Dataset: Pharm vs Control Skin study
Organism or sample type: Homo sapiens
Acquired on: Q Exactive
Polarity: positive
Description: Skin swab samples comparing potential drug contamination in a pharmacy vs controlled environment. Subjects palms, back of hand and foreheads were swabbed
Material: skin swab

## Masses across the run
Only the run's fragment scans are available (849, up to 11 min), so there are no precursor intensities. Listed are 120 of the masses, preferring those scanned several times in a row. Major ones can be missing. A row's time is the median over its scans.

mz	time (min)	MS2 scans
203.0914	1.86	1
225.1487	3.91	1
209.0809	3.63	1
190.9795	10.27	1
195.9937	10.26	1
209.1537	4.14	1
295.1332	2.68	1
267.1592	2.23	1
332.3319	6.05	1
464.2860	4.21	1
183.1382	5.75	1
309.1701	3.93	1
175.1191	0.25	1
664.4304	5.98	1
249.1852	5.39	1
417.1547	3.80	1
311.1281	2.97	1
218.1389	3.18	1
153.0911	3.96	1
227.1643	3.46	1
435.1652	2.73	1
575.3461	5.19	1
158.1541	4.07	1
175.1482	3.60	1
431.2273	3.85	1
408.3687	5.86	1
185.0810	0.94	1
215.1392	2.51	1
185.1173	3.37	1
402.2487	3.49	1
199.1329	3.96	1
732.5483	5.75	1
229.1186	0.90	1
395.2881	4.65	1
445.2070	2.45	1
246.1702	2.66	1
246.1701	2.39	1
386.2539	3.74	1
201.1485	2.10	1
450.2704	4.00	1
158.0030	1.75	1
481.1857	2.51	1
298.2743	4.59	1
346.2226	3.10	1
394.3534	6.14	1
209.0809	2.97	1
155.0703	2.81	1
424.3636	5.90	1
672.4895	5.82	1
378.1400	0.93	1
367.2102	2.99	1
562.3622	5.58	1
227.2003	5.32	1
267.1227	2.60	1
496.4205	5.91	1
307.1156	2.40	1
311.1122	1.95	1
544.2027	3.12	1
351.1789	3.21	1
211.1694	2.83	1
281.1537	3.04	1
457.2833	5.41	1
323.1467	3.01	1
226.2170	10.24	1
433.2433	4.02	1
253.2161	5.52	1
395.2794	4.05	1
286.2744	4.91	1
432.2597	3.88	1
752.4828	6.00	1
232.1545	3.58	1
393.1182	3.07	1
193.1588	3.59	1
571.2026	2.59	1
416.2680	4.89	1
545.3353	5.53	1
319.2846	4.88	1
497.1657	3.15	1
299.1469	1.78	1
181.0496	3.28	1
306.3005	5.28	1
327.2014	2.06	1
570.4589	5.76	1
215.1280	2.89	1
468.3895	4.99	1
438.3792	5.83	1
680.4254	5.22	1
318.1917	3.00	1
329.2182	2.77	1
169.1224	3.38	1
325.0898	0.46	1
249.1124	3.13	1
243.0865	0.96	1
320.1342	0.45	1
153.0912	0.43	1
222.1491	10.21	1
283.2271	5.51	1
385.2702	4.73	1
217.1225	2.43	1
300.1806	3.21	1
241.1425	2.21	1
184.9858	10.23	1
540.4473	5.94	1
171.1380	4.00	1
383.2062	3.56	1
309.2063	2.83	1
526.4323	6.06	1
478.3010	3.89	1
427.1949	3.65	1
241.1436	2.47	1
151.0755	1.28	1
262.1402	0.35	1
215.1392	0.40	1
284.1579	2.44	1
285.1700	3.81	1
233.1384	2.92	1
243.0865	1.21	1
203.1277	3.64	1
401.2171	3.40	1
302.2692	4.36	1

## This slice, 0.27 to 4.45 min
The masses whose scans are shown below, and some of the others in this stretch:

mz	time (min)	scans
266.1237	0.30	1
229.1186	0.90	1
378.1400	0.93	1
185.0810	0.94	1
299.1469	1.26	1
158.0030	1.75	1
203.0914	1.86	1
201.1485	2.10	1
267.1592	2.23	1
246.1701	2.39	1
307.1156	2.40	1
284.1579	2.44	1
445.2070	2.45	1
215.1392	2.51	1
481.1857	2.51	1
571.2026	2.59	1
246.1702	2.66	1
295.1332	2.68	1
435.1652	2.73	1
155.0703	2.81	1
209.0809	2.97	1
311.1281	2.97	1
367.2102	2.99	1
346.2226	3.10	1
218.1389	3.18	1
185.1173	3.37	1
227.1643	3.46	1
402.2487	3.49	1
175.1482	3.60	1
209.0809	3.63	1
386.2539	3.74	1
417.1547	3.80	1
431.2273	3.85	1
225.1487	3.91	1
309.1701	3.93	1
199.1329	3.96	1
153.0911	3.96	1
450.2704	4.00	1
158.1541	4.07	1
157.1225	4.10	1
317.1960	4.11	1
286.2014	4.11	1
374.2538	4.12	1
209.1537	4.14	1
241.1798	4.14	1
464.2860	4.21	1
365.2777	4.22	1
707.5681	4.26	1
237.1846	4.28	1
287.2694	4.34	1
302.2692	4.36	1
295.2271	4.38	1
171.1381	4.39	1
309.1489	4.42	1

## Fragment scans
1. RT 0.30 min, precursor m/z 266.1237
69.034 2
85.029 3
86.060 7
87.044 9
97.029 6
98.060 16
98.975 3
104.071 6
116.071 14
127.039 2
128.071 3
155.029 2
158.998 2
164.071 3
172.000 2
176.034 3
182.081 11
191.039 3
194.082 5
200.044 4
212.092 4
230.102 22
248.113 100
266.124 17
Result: Ion C10H20NO7+, likely [M+H]+ of C10H19NO7; structure open. (p = 0.98). Class: Carboxylic acids and derivatives.
Ranked candidates for C10H19NO7 [M+H]+:
  1-[(3-carboxypropyl)amino]-1-deoxy-fructofuranose, O=C(O)CCCNCC1(O)OC(CO)C(O)C1O 30%
  O=C(O)CCCNCC1(O)OCC(O)C(O)C1O 9%
  O=C(O)CCCNC1C(O)OC(CO)C(O)C1O 6%
  O=C(O)CCCNCC(=O)C(O)C(O)C(O)CO 4%
  O=C(O)CCCNCC1OC(O)(CO)C(O)C1O 3%
  other 48%
Peak assignments:
  86.060: C4H8NO+
  87.044: C4H7O2+
  97.029: C5H5O2+
  98.060: C5H8NO+
  104.071: C4H10NO2+
  116.071: C5H10NO2+
  182.081: C9H12NO3+
  194.082: C10H12NO3+
  230.102: C10H16NO5+
  248.113: C10H18NO6+
  266.124: C10H20NO7+ (precursor)

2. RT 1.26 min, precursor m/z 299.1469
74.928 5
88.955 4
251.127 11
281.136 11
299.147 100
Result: The ion is C13H24NaO6+. (p = 0.95).
Peak assignments:
  251.127: C12H20NaO4+
  281.136: C13H22NaO5+
  299.147: C13H24NaO6+ (precursor)

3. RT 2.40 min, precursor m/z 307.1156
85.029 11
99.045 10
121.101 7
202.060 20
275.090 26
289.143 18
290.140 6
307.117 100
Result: Ion C14H20NaO6+, likely [M+Na]+ of C14H20O6; structure open. (p = 0.78).
Peak assignments:
  85.029: C4H5O2+
  99.045: C5H7O2+
  121.101: C9H13+
  202.060: C10H11NaO3+•
  275.090: C13H16NaO5+
  307.117: C14H20NaO6+ (precursor)

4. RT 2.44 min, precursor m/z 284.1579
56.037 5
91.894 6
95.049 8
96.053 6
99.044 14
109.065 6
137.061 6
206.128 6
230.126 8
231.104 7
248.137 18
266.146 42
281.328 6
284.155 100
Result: Best ion formula, uncertain: C15H23O5+. The selected precursor is its M+1 isotope peak.

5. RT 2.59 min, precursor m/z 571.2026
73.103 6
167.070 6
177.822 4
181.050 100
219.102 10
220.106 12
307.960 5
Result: The ion is C26H35O14+. (p = 0.99).
Peak assignments:
  167.070: C9H11O3+
  181.050: C9H9O4+
  219.102: C13H15O3+

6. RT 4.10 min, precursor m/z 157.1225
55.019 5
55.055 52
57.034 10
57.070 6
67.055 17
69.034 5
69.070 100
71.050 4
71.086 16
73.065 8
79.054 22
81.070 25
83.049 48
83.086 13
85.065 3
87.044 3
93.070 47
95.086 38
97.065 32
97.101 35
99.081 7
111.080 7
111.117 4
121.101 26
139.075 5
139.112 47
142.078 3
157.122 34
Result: Ion C9H17O2+, likely [M+H]+ of C9H16O2; structure open. (p = 0.95). Class: Lactones.
Ranked candidates for C9H16O2 [M+H]+:
  Hept-trans-2-en-1-yl acetate, CCCCC=CCOC(C)=O 7%
  hex-2-en-1-yl propanoate, CCCC=CCOC(=O)CC 6%
  Delta-nonalactone, CCCCC1CCCC(=O)O1 4%
  Allyl hexanoate, C=CCOC(=O)CCCCC 3%
  other 80%
Peak assignments:
  55.019: C3H3O+
  55.055: C4H7+
  57.034: C3H5O+
  57.070: C4H9+
  67.055: C5H7+
  69.034: C4H5O+
  69.070: C5H9+
  71.050: C4H7O+
  71.086: C5H11+
  73.065: C4H9O+
  79.054: C6H7+
  81.070: C6H9+
  83.049: C5H7O+
  83.086: C6H11+
  93.070: C7H9+
  95.086: C7H11+
  97.065: C6H9O+
  97.101: C7H13+
  99.081: C6H11O+
  111.080: C7H11O+
  121.101: C9H13+
  139.112: C9H15O+
  157.122: C9H17O2+ (precursor)

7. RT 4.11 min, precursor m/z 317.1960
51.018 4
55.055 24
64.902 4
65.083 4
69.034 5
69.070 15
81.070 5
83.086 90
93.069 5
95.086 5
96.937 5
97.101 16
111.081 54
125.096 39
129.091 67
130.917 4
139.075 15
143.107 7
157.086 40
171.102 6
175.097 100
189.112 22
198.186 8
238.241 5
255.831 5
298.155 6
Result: Ion C16H29O6+, likely [M+H]+ of C16H28O6; structure open. (p = 0.97).
Ranked candidates for C16H28O6 [M+H]+:
  O=C(O)CCCCCCCOC(=O)CCCCCCC(=O)O (in silico) 14%
  CCC(CCCC(=O)O)COC(=O)CCCCCCC(=O)O (in silico) 4%
  other 82%
Peak assignments:
  55.055: C4H7+
  69.034: C4H5O+
  69.070: C5H9+
  81.070: C6H9+
  83.086: C6H11+
  93.069: C7H9+
  95.086: C7H11+
  97.101: C7H13+
  111.081: C7H11O+
  125.096: C8H13O+
  129.091: C7H13O2+
  139.075: C8H11O2+
  143.107: C8H15O2+
  157.086: C8H13O3+
  171.102: C9H15O3+
  175.097: C8H15O4+
  189.112: C9H17O4+

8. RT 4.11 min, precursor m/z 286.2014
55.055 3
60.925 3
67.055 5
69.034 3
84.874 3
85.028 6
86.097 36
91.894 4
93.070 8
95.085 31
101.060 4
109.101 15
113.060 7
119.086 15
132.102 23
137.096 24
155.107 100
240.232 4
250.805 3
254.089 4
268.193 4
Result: The ion is C15H28NO4+. (p = 1.00). Class: Carboxylic acids and derivatives.
Peak assignments:
  67.055: C5H7+
  85.028: C4H5O2+
  86.097: C5H12N+
  93.070: C7H9+
  95.085: C7H11+
  109.101: C8H13+
  113.060: C6H9O2+
  119.086: C9H11+
  132.102: C6H14NO2+
  137.096: C9H13O+
  155.107: C9H15O2+

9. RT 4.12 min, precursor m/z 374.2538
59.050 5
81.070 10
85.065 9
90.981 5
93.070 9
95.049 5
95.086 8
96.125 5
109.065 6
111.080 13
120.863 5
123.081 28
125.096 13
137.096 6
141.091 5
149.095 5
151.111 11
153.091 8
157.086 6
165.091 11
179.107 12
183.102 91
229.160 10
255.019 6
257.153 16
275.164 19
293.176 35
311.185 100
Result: Ion C19H36NO6+, likely [M+NH4]+ of C19H32O6; structure open. (p = 0.91).
Peak assignments:
  59.050: C3H7O+
  81.070: C6H9+
  85.065: C5H9O+
  93.070: C7H9+
  95.049: C6H7O+
  95.086: C7H11+
  109.065: C7H9O+
  111.080: C7H11O+
  123.081: C8H11O+
  125.096: C8H13O+
  137.096: C9H13O+
  141.091: C8H13O2+
  149.095: C10H13O+
  151.111: C10H15O+
  153.091: C9H13O2+
  157.086: C8H13O3+
  165.091: C10H13O2+
  179.107: C11H15O2+
  183.102: C10H15O3+
  229.160: C16H21O+
  257.153: C17H21O2+
  275.164: C17H23O3+
  293.176: C17H25O4+
  311.185: C17H27O5+

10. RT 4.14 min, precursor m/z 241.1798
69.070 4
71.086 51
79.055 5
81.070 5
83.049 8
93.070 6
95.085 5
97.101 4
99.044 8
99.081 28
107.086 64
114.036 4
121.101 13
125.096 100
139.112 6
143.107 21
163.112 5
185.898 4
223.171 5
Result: The ion is C14H25O3+. (p = 0.93).
Peak assignments:
  69.070: C5H9+
  71.086: C5H11+
  79.055: C6H7+
  81.070: C6H9+
  83.049: C5H7O+
  93.070: C7H9+
  95.085: C7H11+
  99.044: C5H7O2+
  99.081: C6H11O+
  107.086: C8H11+
  121.101: C9H13+
  125.096: C8H13O+
  139.112: C9H15O+
  143.107: C8H15O2+
  163.112: C11H15O+

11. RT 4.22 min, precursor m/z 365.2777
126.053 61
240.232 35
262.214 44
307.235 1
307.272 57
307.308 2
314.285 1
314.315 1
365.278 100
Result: [M+Na]+ of C19H38N2O3: Lauramidopropyl betaine, CCCCCCCCCCCC(=O)NCCC[N+](C)(C)CC(=O)[O-], or an isomer much like it. (p = 0.94). Class: Carboxylic acids and derivatives.
Peak assignments:
  126.053: C4H9NNaO2+
  240.232: C15H30NO+
  262.214: C15H29NNaO+
  307.272: C17H36N2NaO+
  365.278: C19H38N2NaO3+ (precursor)

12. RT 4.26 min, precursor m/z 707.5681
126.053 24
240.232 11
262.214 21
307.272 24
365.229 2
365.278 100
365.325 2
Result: Appears at about the same time as scan 11, and the two masses fit one molecule, C19H38N2O3, as [M+Na]+ there and [2M+Na]+ here. That would make the ion C38H76N4NaO6+.
Peak assignments:
  126.053: C4H9NNaO2+
  240.232: C15H30NO+
  262.214: C15H29NNaO+
  307.272: C17H36N2NaO+
  365.278: C19H38N2NaO3+

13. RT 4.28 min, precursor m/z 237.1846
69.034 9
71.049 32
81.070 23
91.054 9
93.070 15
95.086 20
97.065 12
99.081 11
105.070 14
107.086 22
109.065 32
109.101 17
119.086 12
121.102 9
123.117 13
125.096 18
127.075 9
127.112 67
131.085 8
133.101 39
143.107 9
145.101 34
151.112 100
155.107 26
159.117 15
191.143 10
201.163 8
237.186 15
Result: The ion is C15H25O2+. (p = 1.00).
Peak assignments:
  69.034: C4H5O+
  71.049: C4H7O+
  81.070: C6H9+
  91.054: C7H7+
  93.070: C7H9+
  95.086: C7H11+
  97.065: C6H9O+
  99.081: C6H11O+
  105.070: C8H9+
  107.086: C8H11+
  109.065: C7H9O+
  109.101: C8H13+
  119.086: C9H11+
  121.102: C9H13+
  123.117: C9H15+
  125.096: C8H13O+
  127.075: C7H11O2+
  127.112: C8H15O+
  133.101: C10H13+
  143.107: C8H15O2+
  151.112: C10H15O+
  155.107: C9H15O2+
  159.117: C12H15+
  191.143: C13H19O+
  201.163: C15H21+
  237.186: C15H25O2+ (precursor)

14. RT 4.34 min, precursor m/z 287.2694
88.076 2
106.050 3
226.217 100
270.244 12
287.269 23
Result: Ion C16H35N2O2+, likely [M+H]+ of C16H34N2O2; structure open. (p = 0.97).
Ranked candidates for C16H34N2O2 [M+H]+:
  N-[2-(2-hydroxyethylamino)ethyl]dodecanamide, CCCCCCCCCCCC(=O)NCCNCCO 47%
  N-(2-aminoethyl)-N-(2-hydroxyethyl)dodecanamide, CCCCCCCCCCCC(=O)N(CCN)CCO 5%
  other 48%
Peak assignments:
  226.217: C14H28NO+
  270.244: C16H32NO2+
  287.269: C16H35N2O2+ (precursor)

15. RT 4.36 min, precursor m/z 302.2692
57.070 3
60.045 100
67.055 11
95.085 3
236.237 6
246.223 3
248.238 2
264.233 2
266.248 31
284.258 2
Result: Ion C17H36NO3+, likely [M+H]+ of C17H35NO3; structure open. (p = 0.97).
Ranked candidates for C17H35NO3 [M+H]+:
  2-dodecyl-5-(hydroxymethyl)pyrrolidine-3,4-diol, CCCCCCCCCCCCC1NC(CO)C(O)C1O 8%
  CCC(O)CCCCCCCCC1CCC(O)C(CO)N1 (in silico) 7%
  2-(hydroxymethyl)-6-undecylpiperidine-3,4-diol, CCCCCCCCCCCC1CC(O)C(O)C(CO)N1 4%
  other 81%
Peak assignments:
  60.045: C2H6NO+
  67.055: C5H7+
  236.237: C16H30N+
  266.248: C17H32NO+

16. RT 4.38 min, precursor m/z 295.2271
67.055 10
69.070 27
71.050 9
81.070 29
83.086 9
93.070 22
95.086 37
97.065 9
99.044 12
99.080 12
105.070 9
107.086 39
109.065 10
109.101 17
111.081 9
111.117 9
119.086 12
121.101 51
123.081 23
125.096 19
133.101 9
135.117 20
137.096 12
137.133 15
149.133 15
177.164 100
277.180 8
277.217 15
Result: The ion is C18H31O3+. (p = 1.00).
Peak assignments:
  67.055: C5H7+
  69.070: C5H9+
  71.050: C4H7O+
  81.070: C6H9+
  83.086: C6H11+
  93.070: C7H9+
  95.086: C7H11+
  97.065: C6H9O+
  99.044: C5H7O2+
  99.080: C6H11O+
  105.070: C8H9+
  107.086: C8H11+
  109.065: C7H9O+
  109.101: C8H13+
  111.081: C7H11O+
  111.117: C8H15+
  119.086: C9H11+
  121.101: C9H13+
  123.081: C8H11O+
  125.096: C8H13O+
  133.101: C10H13+
  135.117: C10H15+
  137.096: C9H13O+
  137.133: C10H17+
  149.133: C11H17+
  177.164: C13H21+
  277.217: C18H29O2+

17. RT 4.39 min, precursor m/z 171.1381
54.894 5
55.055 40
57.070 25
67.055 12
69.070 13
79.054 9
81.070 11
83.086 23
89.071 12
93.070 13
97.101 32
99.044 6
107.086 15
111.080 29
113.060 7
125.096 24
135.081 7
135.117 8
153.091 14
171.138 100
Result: The ion is C10H19O2+. (p = 1.00).
Peak assignments:
  55.055: C4H7+
  57.070: C4H9+
  67.055: C5H7+
  69.070: C5H9+
  79.054: C6H7+
  81.070: C6H9+
  83.086: C6H11+
  93.070: C7H9+
  97.101: C7H13+
  99.044: C5H7O2+
  107.086: C8H11+
  111.080: C7H11O+
  113.060: C6H9O2+
  125.096: C8H13O+
  135.117: C10H15+
  171.138: C10H19O2+ (precursor)

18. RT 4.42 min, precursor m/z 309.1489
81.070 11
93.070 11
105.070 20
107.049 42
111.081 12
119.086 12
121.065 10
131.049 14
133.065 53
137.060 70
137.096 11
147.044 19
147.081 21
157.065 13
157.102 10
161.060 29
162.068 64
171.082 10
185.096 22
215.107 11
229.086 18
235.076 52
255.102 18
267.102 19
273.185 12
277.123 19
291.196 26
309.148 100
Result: The ion is C20H21O3+. (p = 0.98).
Peak assignments:
  81.070: C6H9+
  93.070: C7H9+
  105.070: C8H9+
  107.049: C7H7O+
  111.081: C7H11O+
  119.086: C9H11+
  121.065: C8H9O+
  131.049: C9H7O+
  133.065: C9H9O+
  137.060: C8H9O2+
  137.096: C9H13O+
  147.044: C9H7O2+
  147.081: C10H11O+
  157.065: C11H9O+
  157.102: C12H13+
  161.060: C10H9O2+
  162.068: C10H10O2+•
  171.082: C12H11O+
  185.096: C13H13O+
  215.107: C14H15O2+
  229.086: C14H13O3+
  235.076: C16H11O2+
  255.102: C16H15O3+
  267.102: C17H15O3+
  277.123: C19H17O2+
  309.148: C20H21O3+ (precursor)

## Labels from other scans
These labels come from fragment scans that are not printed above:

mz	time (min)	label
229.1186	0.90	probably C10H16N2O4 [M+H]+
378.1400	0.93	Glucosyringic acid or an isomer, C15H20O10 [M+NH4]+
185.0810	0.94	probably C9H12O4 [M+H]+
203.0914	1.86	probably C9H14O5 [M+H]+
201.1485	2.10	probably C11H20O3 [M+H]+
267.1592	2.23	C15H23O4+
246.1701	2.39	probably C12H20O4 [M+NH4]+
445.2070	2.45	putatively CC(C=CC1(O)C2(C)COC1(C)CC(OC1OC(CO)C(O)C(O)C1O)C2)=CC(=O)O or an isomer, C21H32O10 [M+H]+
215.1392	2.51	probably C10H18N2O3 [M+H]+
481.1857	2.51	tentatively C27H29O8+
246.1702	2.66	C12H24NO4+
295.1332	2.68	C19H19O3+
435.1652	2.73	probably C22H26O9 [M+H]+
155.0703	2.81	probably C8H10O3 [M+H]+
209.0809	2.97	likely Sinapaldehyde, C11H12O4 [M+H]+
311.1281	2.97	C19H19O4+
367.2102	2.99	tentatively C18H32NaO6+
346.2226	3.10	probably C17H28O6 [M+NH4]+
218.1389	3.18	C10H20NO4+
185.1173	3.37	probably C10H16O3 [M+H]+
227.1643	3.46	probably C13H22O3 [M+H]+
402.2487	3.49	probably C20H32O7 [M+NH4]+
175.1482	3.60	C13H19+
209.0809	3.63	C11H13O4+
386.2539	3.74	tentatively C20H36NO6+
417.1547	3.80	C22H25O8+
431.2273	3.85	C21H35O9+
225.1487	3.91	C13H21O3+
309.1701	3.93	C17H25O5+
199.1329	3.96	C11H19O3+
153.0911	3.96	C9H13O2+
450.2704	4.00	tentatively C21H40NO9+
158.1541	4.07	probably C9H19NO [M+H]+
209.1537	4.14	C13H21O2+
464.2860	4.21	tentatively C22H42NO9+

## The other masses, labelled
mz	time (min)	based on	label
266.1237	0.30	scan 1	probably C10H19NO7 [M+H]+
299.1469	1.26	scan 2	C13H24NaO6+
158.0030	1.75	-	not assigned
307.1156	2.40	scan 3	probably C14H20O6 [M+Na]+
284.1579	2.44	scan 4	perhaps an isotope peak of C15H23O5+
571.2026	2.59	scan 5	C26H35O14+
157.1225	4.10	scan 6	probably C9H16O2 [M+H]+
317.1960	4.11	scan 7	probably C16H28O6 [M+H]+
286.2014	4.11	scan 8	C15H28NO4+
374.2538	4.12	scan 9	probably C19H32O6 [M+NH4]+
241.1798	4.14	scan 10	C14H25O3+
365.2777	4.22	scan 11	Lauramidopropyl betaine or an isomer, C19H38N2O3 [M+Na]+, usually a lab contaminant
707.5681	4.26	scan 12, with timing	probably [2M+Na]+ of the molecule that gives 365.2777 (Lauramidopropyl betaine or an isomer), usually a lab contaminant
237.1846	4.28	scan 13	C15H25O2+
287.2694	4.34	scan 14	probably C16H34N2O2 [M+H]+
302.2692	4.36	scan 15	probably C17H35NO3 [M+H]+
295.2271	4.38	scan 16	C18H31O3+
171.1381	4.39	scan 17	C10H19O2+
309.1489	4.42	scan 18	C20H21O3+

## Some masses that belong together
- At 4.22 min, 2 masses probably come from one molecule, Lauramidopropyl betaine or an isomer (C19H38N2O3), usually a lab contaminant: 365.2777 [M+Na]+ and 707.5681 [2M+Na]+.